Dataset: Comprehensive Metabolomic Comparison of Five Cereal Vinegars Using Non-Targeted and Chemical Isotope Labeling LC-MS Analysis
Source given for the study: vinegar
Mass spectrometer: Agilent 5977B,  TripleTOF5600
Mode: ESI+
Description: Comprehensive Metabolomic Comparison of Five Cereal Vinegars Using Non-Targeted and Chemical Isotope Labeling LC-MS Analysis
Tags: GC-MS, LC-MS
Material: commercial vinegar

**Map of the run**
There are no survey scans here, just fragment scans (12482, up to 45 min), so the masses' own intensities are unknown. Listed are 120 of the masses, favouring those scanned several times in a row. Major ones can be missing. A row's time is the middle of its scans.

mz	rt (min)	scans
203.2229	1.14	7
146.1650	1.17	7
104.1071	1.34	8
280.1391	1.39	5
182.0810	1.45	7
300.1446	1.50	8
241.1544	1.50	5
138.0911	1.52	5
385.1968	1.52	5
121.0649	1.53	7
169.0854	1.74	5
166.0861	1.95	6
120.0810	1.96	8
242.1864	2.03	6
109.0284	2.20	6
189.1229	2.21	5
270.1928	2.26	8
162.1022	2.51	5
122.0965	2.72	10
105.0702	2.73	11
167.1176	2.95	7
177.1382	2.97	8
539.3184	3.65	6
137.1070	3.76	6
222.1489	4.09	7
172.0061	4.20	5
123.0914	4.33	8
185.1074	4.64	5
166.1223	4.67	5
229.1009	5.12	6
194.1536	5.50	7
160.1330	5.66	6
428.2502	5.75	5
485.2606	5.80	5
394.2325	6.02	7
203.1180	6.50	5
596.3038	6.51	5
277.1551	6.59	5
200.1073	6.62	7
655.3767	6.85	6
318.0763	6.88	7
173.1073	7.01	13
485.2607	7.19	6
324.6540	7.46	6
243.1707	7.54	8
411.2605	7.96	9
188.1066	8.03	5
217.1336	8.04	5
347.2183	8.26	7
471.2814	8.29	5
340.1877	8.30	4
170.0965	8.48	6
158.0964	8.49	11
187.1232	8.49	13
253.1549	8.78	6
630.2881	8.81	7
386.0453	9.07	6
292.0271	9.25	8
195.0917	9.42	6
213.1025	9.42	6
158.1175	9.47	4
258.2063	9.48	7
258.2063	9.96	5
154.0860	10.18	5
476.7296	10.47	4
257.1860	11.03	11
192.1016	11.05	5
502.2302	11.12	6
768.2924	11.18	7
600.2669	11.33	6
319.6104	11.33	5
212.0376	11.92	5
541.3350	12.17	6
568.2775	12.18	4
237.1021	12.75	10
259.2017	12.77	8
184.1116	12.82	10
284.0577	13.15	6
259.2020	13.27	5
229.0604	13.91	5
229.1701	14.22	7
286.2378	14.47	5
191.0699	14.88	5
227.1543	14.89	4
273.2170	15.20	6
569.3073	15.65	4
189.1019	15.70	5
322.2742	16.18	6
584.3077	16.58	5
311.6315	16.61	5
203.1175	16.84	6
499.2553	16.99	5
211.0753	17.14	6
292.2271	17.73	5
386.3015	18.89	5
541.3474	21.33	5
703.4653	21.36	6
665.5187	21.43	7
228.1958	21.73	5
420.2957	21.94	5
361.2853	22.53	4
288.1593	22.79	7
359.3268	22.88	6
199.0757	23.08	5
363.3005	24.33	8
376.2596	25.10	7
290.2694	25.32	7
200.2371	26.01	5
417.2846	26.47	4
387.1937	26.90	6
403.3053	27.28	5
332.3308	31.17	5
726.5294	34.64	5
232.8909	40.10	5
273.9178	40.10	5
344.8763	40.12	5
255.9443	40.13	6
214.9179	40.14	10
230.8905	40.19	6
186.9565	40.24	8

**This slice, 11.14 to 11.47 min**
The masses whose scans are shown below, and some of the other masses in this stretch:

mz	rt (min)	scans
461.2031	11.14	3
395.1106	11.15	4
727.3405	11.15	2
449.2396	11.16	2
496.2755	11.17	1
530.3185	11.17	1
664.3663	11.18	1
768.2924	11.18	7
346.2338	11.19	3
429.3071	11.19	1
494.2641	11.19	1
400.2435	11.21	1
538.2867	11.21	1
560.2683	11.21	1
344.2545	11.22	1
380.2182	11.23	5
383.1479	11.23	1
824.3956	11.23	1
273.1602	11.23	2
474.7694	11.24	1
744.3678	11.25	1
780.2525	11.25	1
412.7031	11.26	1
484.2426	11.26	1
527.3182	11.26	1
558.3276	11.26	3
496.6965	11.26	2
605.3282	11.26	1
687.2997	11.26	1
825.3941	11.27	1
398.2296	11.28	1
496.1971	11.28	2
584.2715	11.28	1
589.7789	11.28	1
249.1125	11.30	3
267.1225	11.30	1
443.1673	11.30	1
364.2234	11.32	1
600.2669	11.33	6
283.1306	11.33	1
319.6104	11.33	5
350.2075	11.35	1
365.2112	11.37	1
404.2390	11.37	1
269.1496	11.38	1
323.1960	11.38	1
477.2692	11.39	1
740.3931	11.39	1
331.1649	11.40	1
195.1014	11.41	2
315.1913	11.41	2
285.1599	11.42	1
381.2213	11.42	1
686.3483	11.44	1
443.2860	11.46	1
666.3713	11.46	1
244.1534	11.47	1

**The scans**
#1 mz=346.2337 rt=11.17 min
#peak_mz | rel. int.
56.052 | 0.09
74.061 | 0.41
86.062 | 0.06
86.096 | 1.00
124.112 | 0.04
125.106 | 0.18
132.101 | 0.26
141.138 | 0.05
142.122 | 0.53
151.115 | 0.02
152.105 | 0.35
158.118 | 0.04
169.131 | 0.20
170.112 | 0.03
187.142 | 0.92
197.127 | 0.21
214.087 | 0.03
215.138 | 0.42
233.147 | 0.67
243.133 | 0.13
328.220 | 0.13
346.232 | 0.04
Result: The ion is C16H32N3O5+. This scan alone may not settle the call.

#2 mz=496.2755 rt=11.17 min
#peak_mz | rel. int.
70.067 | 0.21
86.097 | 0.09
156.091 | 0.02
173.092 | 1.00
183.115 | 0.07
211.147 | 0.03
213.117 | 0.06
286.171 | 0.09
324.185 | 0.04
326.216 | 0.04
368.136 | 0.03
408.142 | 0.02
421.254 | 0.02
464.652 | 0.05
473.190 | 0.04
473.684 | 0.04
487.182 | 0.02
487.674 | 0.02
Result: Tentative composition C23H38N5O7+. This spectrum alone may not be enough to confirm it.
Peak assignments:
  286.171: C8H24N5O6+
  173.092: C7H13N2O3+
  86.097: C5H12N+

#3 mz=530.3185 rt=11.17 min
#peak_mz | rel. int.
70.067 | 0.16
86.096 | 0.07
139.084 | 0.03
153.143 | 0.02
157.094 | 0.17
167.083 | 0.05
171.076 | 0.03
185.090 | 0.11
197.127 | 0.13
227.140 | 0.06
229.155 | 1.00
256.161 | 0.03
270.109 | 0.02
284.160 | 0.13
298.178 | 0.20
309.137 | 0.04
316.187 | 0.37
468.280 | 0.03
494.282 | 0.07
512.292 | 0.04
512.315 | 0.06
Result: Tentative composition C24H44N5O8+.
Peak assignments:
  316.187: C14H26N3O5+
  298.178: C14H24N3O4+
  284.160: C13H22N3O4+
  229.155: C11H21N2O3+
  227.140: C11H19N2O3+
  197.127: C8H15N5O+•
  185.090: C6H11N5O2+•
  167.083: C8H11N2O2+
  86.096: C5H12N+

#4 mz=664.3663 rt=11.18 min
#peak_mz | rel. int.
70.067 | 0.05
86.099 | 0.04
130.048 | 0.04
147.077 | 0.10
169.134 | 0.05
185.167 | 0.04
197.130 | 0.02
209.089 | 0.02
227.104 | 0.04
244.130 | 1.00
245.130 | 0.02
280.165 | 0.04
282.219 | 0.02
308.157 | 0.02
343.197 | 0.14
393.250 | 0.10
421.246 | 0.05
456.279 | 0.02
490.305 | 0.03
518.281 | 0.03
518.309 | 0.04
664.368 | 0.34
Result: Likely formula C31H49N7O9 ([M+H]+, ion C31H50N7O9+).
Peak assignments:
  664.368: precursor
  280.165: C14H22N3O3+
  169.134: C9H17N2O+
  147.077: C5H11N2O3+

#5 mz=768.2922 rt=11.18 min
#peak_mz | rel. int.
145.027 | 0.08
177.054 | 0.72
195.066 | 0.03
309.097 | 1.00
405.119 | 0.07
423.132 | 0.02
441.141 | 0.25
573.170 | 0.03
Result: Likely formula C32H46O20 ([M+NH4]+, ion C32H50NO20+). Class: Cinnamic acids and derivatives.
Peak assignments:
  441.141: C20H25O11+
  405.119: C20H21O9+
  309.097: C15H17O7+
  177.054: C10H9O3+

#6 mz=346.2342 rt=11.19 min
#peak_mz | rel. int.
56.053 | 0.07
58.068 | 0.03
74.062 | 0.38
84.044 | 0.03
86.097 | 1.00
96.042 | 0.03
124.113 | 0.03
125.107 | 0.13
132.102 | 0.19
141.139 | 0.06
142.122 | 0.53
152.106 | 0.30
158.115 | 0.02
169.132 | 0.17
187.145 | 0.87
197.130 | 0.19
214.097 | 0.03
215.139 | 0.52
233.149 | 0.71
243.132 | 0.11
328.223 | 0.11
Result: Likely formula C16H31N3O5 ([M+H]+, ion C16H32N3O5+).
Peak assignments:
  328.223: C16H30N3O4+ (loss of H2O)
  233.149: C10H21N2O4+
  215.139: C10H19N2O3+
  197.130: C10H17N2O2+
  187.145: C9H19N2O2+
  141.139: C8H17N2+
  132.102: C6H14NO2+
  125.107: C7H13N2+
  86.097: C5H12N+
Ranked candidates for C16H31N3O5 [M+H]+:
  Thr-Ile-Ile, CCC(C)C(NC(=O)C(NC(=O)C(N)C(C)O)C(C)CC)C(=O)O, p=0.13
  Thr-Ile-Leu, CCC(C)C(NC(=O)C(N)C(C)O)C(=O)NC(CC(C)C)C(=O)O, p=0.07
  Thr-Leu-Ile, CCC(C)C(NC(=O)C(CC(C)C)NC(=O)C(N)C(C)O)C(=O)O, p=0.05
  something else, p=0.75

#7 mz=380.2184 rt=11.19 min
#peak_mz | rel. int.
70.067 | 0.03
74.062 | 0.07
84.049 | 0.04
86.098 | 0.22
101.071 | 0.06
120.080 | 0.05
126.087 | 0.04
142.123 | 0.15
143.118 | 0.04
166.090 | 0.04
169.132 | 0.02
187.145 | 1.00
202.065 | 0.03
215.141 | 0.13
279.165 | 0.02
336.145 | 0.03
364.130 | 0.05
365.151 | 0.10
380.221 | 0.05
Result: Fragments with one fitting formula: 142.123 C8H16NO+, 101.071 C4H9N2O+. No formula scored well. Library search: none.

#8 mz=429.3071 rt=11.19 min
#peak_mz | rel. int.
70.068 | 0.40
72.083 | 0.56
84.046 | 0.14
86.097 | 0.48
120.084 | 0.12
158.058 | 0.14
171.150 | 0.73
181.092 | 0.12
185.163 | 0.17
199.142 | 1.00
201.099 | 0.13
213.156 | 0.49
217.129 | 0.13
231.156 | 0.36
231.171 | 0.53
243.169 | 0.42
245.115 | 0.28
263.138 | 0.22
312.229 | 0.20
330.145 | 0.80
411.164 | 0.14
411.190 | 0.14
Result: Tentative composition C21H41N4O5+.

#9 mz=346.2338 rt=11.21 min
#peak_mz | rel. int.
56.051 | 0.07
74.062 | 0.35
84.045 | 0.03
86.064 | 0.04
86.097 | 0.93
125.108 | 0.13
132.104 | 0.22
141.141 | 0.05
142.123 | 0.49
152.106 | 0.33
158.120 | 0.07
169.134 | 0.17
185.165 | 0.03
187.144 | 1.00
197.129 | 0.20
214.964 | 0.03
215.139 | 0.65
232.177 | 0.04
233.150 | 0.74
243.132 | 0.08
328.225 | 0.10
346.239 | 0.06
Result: Likely formula C16H31N3O5 ([M+H]+, ion C16H32N3O5+).
Peak assignments:
  346.239: precursor
  328.225: C16H30N3O4+ (loss of H2O)
  233.150: C10H21N2O4+
  215.139: C10H19N2O3+
  197.129: C10H17N2O2+
  187.144: C9H19N2O2+
  169.134: C9H17N2O+
  142.123: C8H16NO+
  125.108: C7H13N2+
  86.097: C5H12N+
Ranked candidates for C16H31N3O5 [M+H]+:
  Thr-Ile-Ile, CCC(C)C(NC(=O)C(NC(=O)C(N)C(C)O)C(C)CC)C(=O)O, p=0.13
  Thr-Ile-Leu, CCC(C)C(NC(=O)C(N)C(C)O)C(=O)NC(CC(C)C)C(=O)O, p=0.07
  Thr-Leu-Ile, CCC(C)C(NC(=O)C(CC(C)C)NC(=O)C(N)C(C)O)C(=O)O, p=0.05
  something else, p=0.75

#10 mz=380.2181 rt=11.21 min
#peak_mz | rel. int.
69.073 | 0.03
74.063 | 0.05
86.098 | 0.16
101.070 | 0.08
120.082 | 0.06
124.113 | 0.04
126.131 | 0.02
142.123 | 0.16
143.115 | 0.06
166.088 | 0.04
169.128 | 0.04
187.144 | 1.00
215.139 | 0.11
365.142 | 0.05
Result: Tentatively Thr-Ile-Phe, CCC(C)C(NC(=O)C(N)C(C)O)C(=O)NC(Cc1ccccc1)C(=O)O or a related isomer (C19H29N3O5, [M+H]+).
Peak assignments:
  215.139: C10H19N2O3+
  187.144: C9H19N2O2+
  142.123: C8H16NO+
  124.113: C8H14N+
  120.082: C8H10N+
  86.098: C5H12N+
Ranked candidates for C19H29N3O5 [M+H]+:
  Thr-Ile-Phe, CCC(C)C(NC(=O)C(N)C(C)O)C(=O)NC(Cc1ccccc1)C(=O)O, p=0.42
  Thr-Leu-Phe, CC(C)CC(NC(=O)C(N)C(C)O)C(=O)NC(Cc1ccccc1)C(=O)O, p=0.07
  something else, p=0.51

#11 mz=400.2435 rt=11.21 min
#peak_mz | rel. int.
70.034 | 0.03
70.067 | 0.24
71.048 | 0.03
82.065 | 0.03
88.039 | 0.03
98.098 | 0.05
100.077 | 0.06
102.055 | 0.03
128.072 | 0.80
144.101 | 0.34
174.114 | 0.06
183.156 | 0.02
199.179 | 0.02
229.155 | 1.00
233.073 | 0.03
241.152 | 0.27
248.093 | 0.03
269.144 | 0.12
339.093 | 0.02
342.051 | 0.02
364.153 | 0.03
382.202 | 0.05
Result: Likely formula C19H33N3O6 ([M+H]+, ion C19H34N3O6+).
Peak assignments:
  229.155: C11H21N2O3+
  174.114: C8H16NO3+
  128.072: C6H10NO2+
  100.077: C5H10NO+
  98.098: C6H12N+

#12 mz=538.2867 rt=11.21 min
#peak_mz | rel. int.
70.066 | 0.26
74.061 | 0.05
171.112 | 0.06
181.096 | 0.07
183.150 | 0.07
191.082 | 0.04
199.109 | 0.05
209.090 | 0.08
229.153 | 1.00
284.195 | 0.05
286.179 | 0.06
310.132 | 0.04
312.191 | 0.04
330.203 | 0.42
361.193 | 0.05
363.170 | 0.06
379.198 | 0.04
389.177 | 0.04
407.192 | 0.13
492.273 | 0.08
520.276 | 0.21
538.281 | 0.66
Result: Mass differences fit H2O to 520.276. Fragments with one fitting formula: 74.061 C3H8NO+, 70.066 C4H8N+. No formula scored well. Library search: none.

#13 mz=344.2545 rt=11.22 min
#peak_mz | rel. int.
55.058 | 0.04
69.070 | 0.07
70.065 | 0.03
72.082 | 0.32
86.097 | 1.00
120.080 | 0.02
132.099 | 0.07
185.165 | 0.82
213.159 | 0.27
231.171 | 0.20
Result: Likely formula C17H33N3O4 ([M+H]+, ion C17H34N3O4+).
Peak assignments:
  231.171: C11H23N2O3+
  213.159: C11H21N2O2+
  185.165: C10H21N2O+
  86.097: C5H12N+
  69.070: C5H9+
Ranked candidates for C17H33N3O4 [M+H]+:
  Val-Ile-Ile, CCC(C)C(NC(=O)C(NC(=O)C(N)C(C)C)C(C)CC)C(=O)O, p=0.06
  Val-Ile-Leu, CCC(C)C(NC(=O)C(N)C(C)C)C(=O)NC(CC(C)C)C(=O)O, p=0.04
  Val-Leu-Ile, CCC(C)C(NC(=O)C(CC(C)C)NC(=O)C(N)C(C)C)C(=O)O, p=0.03
  something else, p=0.87

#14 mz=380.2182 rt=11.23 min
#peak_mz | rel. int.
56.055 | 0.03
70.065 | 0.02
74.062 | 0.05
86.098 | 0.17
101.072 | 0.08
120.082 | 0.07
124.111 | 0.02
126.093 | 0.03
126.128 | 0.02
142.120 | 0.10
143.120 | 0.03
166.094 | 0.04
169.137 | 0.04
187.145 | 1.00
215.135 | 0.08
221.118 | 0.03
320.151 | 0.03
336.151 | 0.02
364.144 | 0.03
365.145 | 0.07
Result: Tentatively Thr-Ile-Phe, CCC(C)C(NC(=O)C(N)C(C)O)C(=O)NC(Cc1ccccc1)C(=O)O or a related isomer (C19H29N3O5, [M+H]+). Class: Polypeptides.
Peak assignments:
  187.145: C9H19N2O2+
  120.082: C8H10N+
  101.072: C4H9N2O+
Ranked candidates for C19H29N3O5 [M+H]+:
  Thr-Ile-Phe, CCC(C)C(NC(=O)C(N)C(C)O)C(=O)NC(Cc1ccccc1)C(=O)O, p=0.41
  Thr-Leu-Phe, CC(C)CC(NC(=O)C(N)C(C)O)C(=O)NC(Cc1ccccc1)C(=O)O, p=0.07
  something else, p=0.52

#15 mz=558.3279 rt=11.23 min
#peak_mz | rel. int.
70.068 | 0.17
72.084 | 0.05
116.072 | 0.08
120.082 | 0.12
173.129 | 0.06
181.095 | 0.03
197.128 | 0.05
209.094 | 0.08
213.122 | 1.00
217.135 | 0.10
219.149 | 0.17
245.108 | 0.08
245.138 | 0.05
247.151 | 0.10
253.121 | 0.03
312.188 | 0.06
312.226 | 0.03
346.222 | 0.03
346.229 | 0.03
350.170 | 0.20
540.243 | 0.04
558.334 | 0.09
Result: Likely formula C29H43N5O6 ([M+H]+, ion C29H44N5O6+).
Peak assignments:
  558.334: precursor
  350.170: C17H24N3O5+
  312.188: C10H26N5O6+
  245.108: C17H13N2+
  219.149: C13H19N2O+
  217.135: C13H17N2O+
  173.129: C8H17N2O2+
  120.082: C8H10N+
  116.072: C5H10NO2+
Ranked candidates for C29H43N5O6 [M+H]+:
  CC(C)C(NC(=O)C(N)Cc1ccccc1)C(=O)NC(C(=O)N1CCCC1C(=O)N1CCCC1C(=O)O)C(C)C (in silico), p=0.16
  something else, p=0.84

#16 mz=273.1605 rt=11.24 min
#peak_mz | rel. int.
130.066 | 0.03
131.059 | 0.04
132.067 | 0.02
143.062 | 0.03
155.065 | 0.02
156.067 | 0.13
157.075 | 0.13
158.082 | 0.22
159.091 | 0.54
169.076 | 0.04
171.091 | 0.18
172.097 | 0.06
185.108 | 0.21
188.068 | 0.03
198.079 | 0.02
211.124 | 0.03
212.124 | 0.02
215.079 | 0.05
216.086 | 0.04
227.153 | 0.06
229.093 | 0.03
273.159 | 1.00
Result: Fragments with one fitting formula: 130.066 C9H8N+. No formula scored well. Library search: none.

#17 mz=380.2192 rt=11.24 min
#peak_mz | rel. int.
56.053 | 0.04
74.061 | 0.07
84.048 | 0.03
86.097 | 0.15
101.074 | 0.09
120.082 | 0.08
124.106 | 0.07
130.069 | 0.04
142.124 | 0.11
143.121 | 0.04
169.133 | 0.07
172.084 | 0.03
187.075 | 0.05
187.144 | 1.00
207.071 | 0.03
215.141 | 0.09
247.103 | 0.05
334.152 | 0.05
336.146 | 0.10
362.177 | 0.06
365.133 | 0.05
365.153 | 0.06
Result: Tentatively Thr-Ile-Phe, CCC(C)C(NC(=O)C(N)C(C)O)C(=O)NC(Cc1ccccc1)C(=O)O or a related isomer (C19H29N3O5, [M+H]+).
Peak assignments:
  215.141: C10H19N2O3+
  187.144: C9H19N2O2+
  187.075: C12H11O2+
  169.133: C9H17N2O+
  142.124: C8H16NO+
  120.082: C8H10N+
  86.097: C5H12N+
  74.061: C3H8NO+
Ranked candidates for C19H29N3O5 [M+H]+:
  Thr-Ile-Phe, CCC(C)C(NC(=O)C(N)C(C)O)C(=O)NC(Cc1ccccc1)C(=O)O, p=0.41
  Thr-Leu-Phe, CC(C)CC(NC(=O)C(N)C(C)O)C(=O)NC(Cc1ccccc1)C(=O)O, p=0.07
  something else, p=0.52

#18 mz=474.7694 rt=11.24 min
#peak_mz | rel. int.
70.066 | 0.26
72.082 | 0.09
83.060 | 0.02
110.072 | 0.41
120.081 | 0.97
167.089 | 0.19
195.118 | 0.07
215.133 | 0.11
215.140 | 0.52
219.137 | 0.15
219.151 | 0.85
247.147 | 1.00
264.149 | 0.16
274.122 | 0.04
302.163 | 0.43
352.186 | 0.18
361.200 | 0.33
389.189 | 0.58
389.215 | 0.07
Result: Fragments with one fitting formula: 120.081 C8H10N+, 72.082 C4H10N+, 70.066 C4H8N+. No formula scored well. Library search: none.

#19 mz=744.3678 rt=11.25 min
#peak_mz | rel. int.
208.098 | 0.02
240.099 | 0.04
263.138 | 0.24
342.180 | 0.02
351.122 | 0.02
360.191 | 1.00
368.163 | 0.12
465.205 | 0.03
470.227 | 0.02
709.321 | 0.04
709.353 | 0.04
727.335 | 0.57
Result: Likely formula C34H49N9O10 ([M+H]+, ion C34H50N9O10+).
Ranked candidates for C34H49N9O10 [M+H]+:
  NC(=O)CCC(N)C(=O)NC(CCC(N)=O)C(=O)NC(CCC(N)=O)C(=O)N1CCCC1C(=O)N1CCCC1C(=O)NC(Cc1ccccc1)C(=O)O, p=0.15
  NC(=O)CCC(N)C(=O)NC(CCC(N)=O)C(=O)NC(CCC(N)=O)C(=O)N1CCCC1C(=O)NC(Cc1ccccc1)C(=O)N1CCCC1C(=O)O, p=0.04
  something else, p=0.81

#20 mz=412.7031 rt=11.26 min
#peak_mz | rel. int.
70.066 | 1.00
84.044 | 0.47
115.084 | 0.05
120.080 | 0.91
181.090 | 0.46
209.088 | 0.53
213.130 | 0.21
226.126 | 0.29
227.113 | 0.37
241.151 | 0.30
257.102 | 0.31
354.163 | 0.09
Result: Fragments with one fitting formula: 84.044 C4H6NO+, 70.066 C4H8N+. No formula scored well. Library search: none.

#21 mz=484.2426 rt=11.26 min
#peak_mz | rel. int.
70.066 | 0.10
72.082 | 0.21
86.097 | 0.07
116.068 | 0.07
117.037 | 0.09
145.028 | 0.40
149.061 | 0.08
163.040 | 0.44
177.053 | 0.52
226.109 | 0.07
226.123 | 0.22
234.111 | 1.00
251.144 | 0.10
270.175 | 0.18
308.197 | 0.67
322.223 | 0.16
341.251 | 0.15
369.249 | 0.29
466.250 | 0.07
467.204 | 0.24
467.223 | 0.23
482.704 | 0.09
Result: The ion is C26H34N3O6+.
Peak assignments:
  341.251: C23H33O2+
  308.197: C16H26N3O3+
  270.175: C17H22N2O+•
  251.144: C18H19O+
  226.123: C15H16NO+
  226.109: C11H16NO4+
  177.053: C8H7N3O2+•
  163.040: C9H7O3+
  149.061: C9H9O2+
  145.028: C9H5O2+
  86.097: C5H12N+
  70.066: C4H8N+

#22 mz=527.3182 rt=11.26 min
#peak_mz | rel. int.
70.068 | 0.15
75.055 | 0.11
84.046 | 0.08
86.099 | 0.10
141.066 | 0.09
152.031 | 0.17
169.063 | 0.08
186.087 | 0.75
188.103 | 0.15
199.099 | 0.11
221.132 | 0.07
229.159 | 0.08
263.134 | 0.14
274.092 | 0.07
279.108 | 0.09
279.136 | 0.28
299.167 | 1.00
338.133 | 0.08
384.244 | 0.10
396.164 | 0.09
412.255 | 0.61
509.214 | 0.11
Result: Likely formula C24H42N6O7 ([M+H]+, ion C24H43N6O7+).
Peak assignments:
  412.255: C19H34N5O5+
  384.244: C14H34N5O7+
  299.167: C8H23N6O6+
  279.108: C12H15N4O4+
  263.134: C9H19N4O5+
  229.159: C16H21O+
  221.132: C17H17+
  199.099: C11H11N4+
  188.103: C7H14N3O3+
  186.087: C7H12N3O3+
  141.066: C6H9N2O2+
  84.046: C4H6NO+
  75.055: C2H7N2O+

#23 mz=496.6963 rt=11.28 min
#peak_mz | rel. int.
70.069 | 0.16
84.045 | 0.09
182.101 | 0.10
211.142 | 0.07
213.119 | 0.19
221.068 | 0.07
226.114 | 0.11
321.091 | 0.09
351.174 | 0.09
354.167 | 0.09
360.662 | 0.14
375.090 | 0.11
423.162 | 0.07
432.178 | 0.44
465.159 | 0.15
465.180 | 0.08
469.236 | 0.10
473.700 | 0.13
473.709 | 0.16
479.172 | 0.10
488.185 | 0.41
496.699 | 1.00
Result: Fragments with one fitting formula: 84.045 C4H6NO+. No formula scored well. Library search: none.

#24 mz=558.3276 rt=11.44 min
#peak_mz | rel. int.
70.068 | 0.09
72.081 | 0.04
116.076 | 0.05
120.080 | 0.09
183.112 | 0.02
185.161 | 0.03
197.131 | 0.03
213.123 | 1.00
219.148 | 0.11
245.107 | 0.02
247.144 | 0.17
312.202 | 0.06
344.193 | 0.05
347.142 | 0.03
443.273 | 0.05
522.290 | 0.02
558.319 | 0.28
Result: Likely formula C29H43N5O6 ([M+H]+, ion C29H44N5O6+).
Peak assignments:
  344.193: C14H26N5O5+
  247.144: C14H19N2O2+
  72.081: C4H10N+
Ranked candidates for C29H43N5O6 [M+H]+:
  CC(C)C(NC(=O)C(N)Cc1ccccc1)C(=O)NC(C(=O)N1CCCC1C(=O)N1CCCC1C(=O)O)C(C)C (in silico), p=0.16
  something else, p=0.84

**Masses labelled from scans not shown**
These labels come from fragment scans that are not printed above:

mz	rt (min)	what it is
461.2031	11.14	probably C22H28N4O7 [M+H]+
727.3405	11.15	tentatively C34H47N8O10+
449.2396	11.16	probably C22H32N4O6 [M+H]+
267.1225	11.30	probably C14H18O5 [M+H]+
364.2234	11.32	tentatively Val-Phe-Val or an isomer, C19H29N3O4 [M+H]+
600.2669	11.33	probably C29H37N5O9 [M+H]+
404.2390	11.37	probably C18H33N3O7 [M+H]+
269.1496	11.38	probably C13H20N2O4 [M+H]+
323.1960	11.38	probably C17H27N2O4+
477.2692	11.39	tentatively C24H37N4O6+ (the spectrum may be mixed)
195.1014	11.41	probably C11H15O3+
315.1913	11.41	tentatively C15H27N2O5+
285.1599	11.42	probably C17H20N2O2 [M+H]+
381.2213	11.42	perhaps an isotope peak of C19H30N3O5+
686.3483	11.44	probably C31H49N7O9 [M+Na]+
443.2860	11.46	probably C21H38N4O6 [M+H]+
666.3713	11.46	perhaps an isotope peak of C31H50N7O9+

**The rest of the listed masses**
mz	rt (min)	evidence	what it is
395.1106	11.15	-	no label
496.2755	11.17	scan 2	tentatively C23H38N5O7+
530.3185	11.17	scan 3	tentatively C24H44N5O8+
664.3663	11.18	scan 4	probably C31H49N7O9 [M+H]+
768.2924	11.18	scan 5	probably C32H46O20 [M+NH4]+
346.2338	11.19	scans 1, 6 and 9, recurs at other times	probably C16H31N3O5 [M+H]+ (perhaps background, or a peak's tail)
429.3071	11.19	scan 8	tentatively C21H41N4O5+
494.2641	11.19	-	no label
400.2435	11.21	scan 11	probably C19H33N3O6 [M+H]+
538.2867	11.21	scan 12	no label
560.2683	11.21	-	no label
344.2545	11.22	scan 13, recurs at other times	probably C17H33N3O4 [M+H]+ (perhaps background, or a peak's tail)
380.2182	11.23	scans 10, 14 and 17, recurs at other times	tentatively Thr-Ile-Phe or an isomer, C19H29N3O5 [M+H]+ (perhaps background, or a peak's tail)
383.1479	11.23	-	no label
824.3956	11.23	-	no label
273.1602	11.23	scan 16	no label
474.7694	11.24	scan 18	no label
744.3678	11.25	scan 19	probably C34H49N9O10 [M+H]+
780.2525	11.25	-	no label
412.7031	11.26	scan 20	no label
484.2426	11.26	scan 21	C26H34N3O6+
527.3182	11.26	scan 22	probably C24H42N6O7 [M+H]+
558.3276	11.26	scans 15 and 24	probably C29H43N5O6 [M+H]+
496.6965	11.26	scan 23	no label
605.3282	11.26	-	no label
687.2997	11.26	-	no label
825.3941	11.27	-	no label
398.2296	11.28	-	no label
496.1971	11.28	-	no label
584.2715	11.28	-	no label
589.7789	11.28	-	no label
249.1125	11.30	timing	probably [M+H-H2O]+ of the molecule that gives 267.1225 (C14H18O5)
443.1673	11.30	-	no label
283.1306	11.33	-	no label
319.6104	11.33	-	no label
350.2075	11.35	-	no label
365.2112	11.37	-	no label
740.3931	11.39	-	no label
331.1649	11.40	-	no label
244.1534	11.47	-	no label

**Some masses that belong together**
- At 11.30 min, 2 masses probably come from one molecule, C14H18O5: 267.1225 [M+H]+ and 249.1125 [M+H-H2O]+.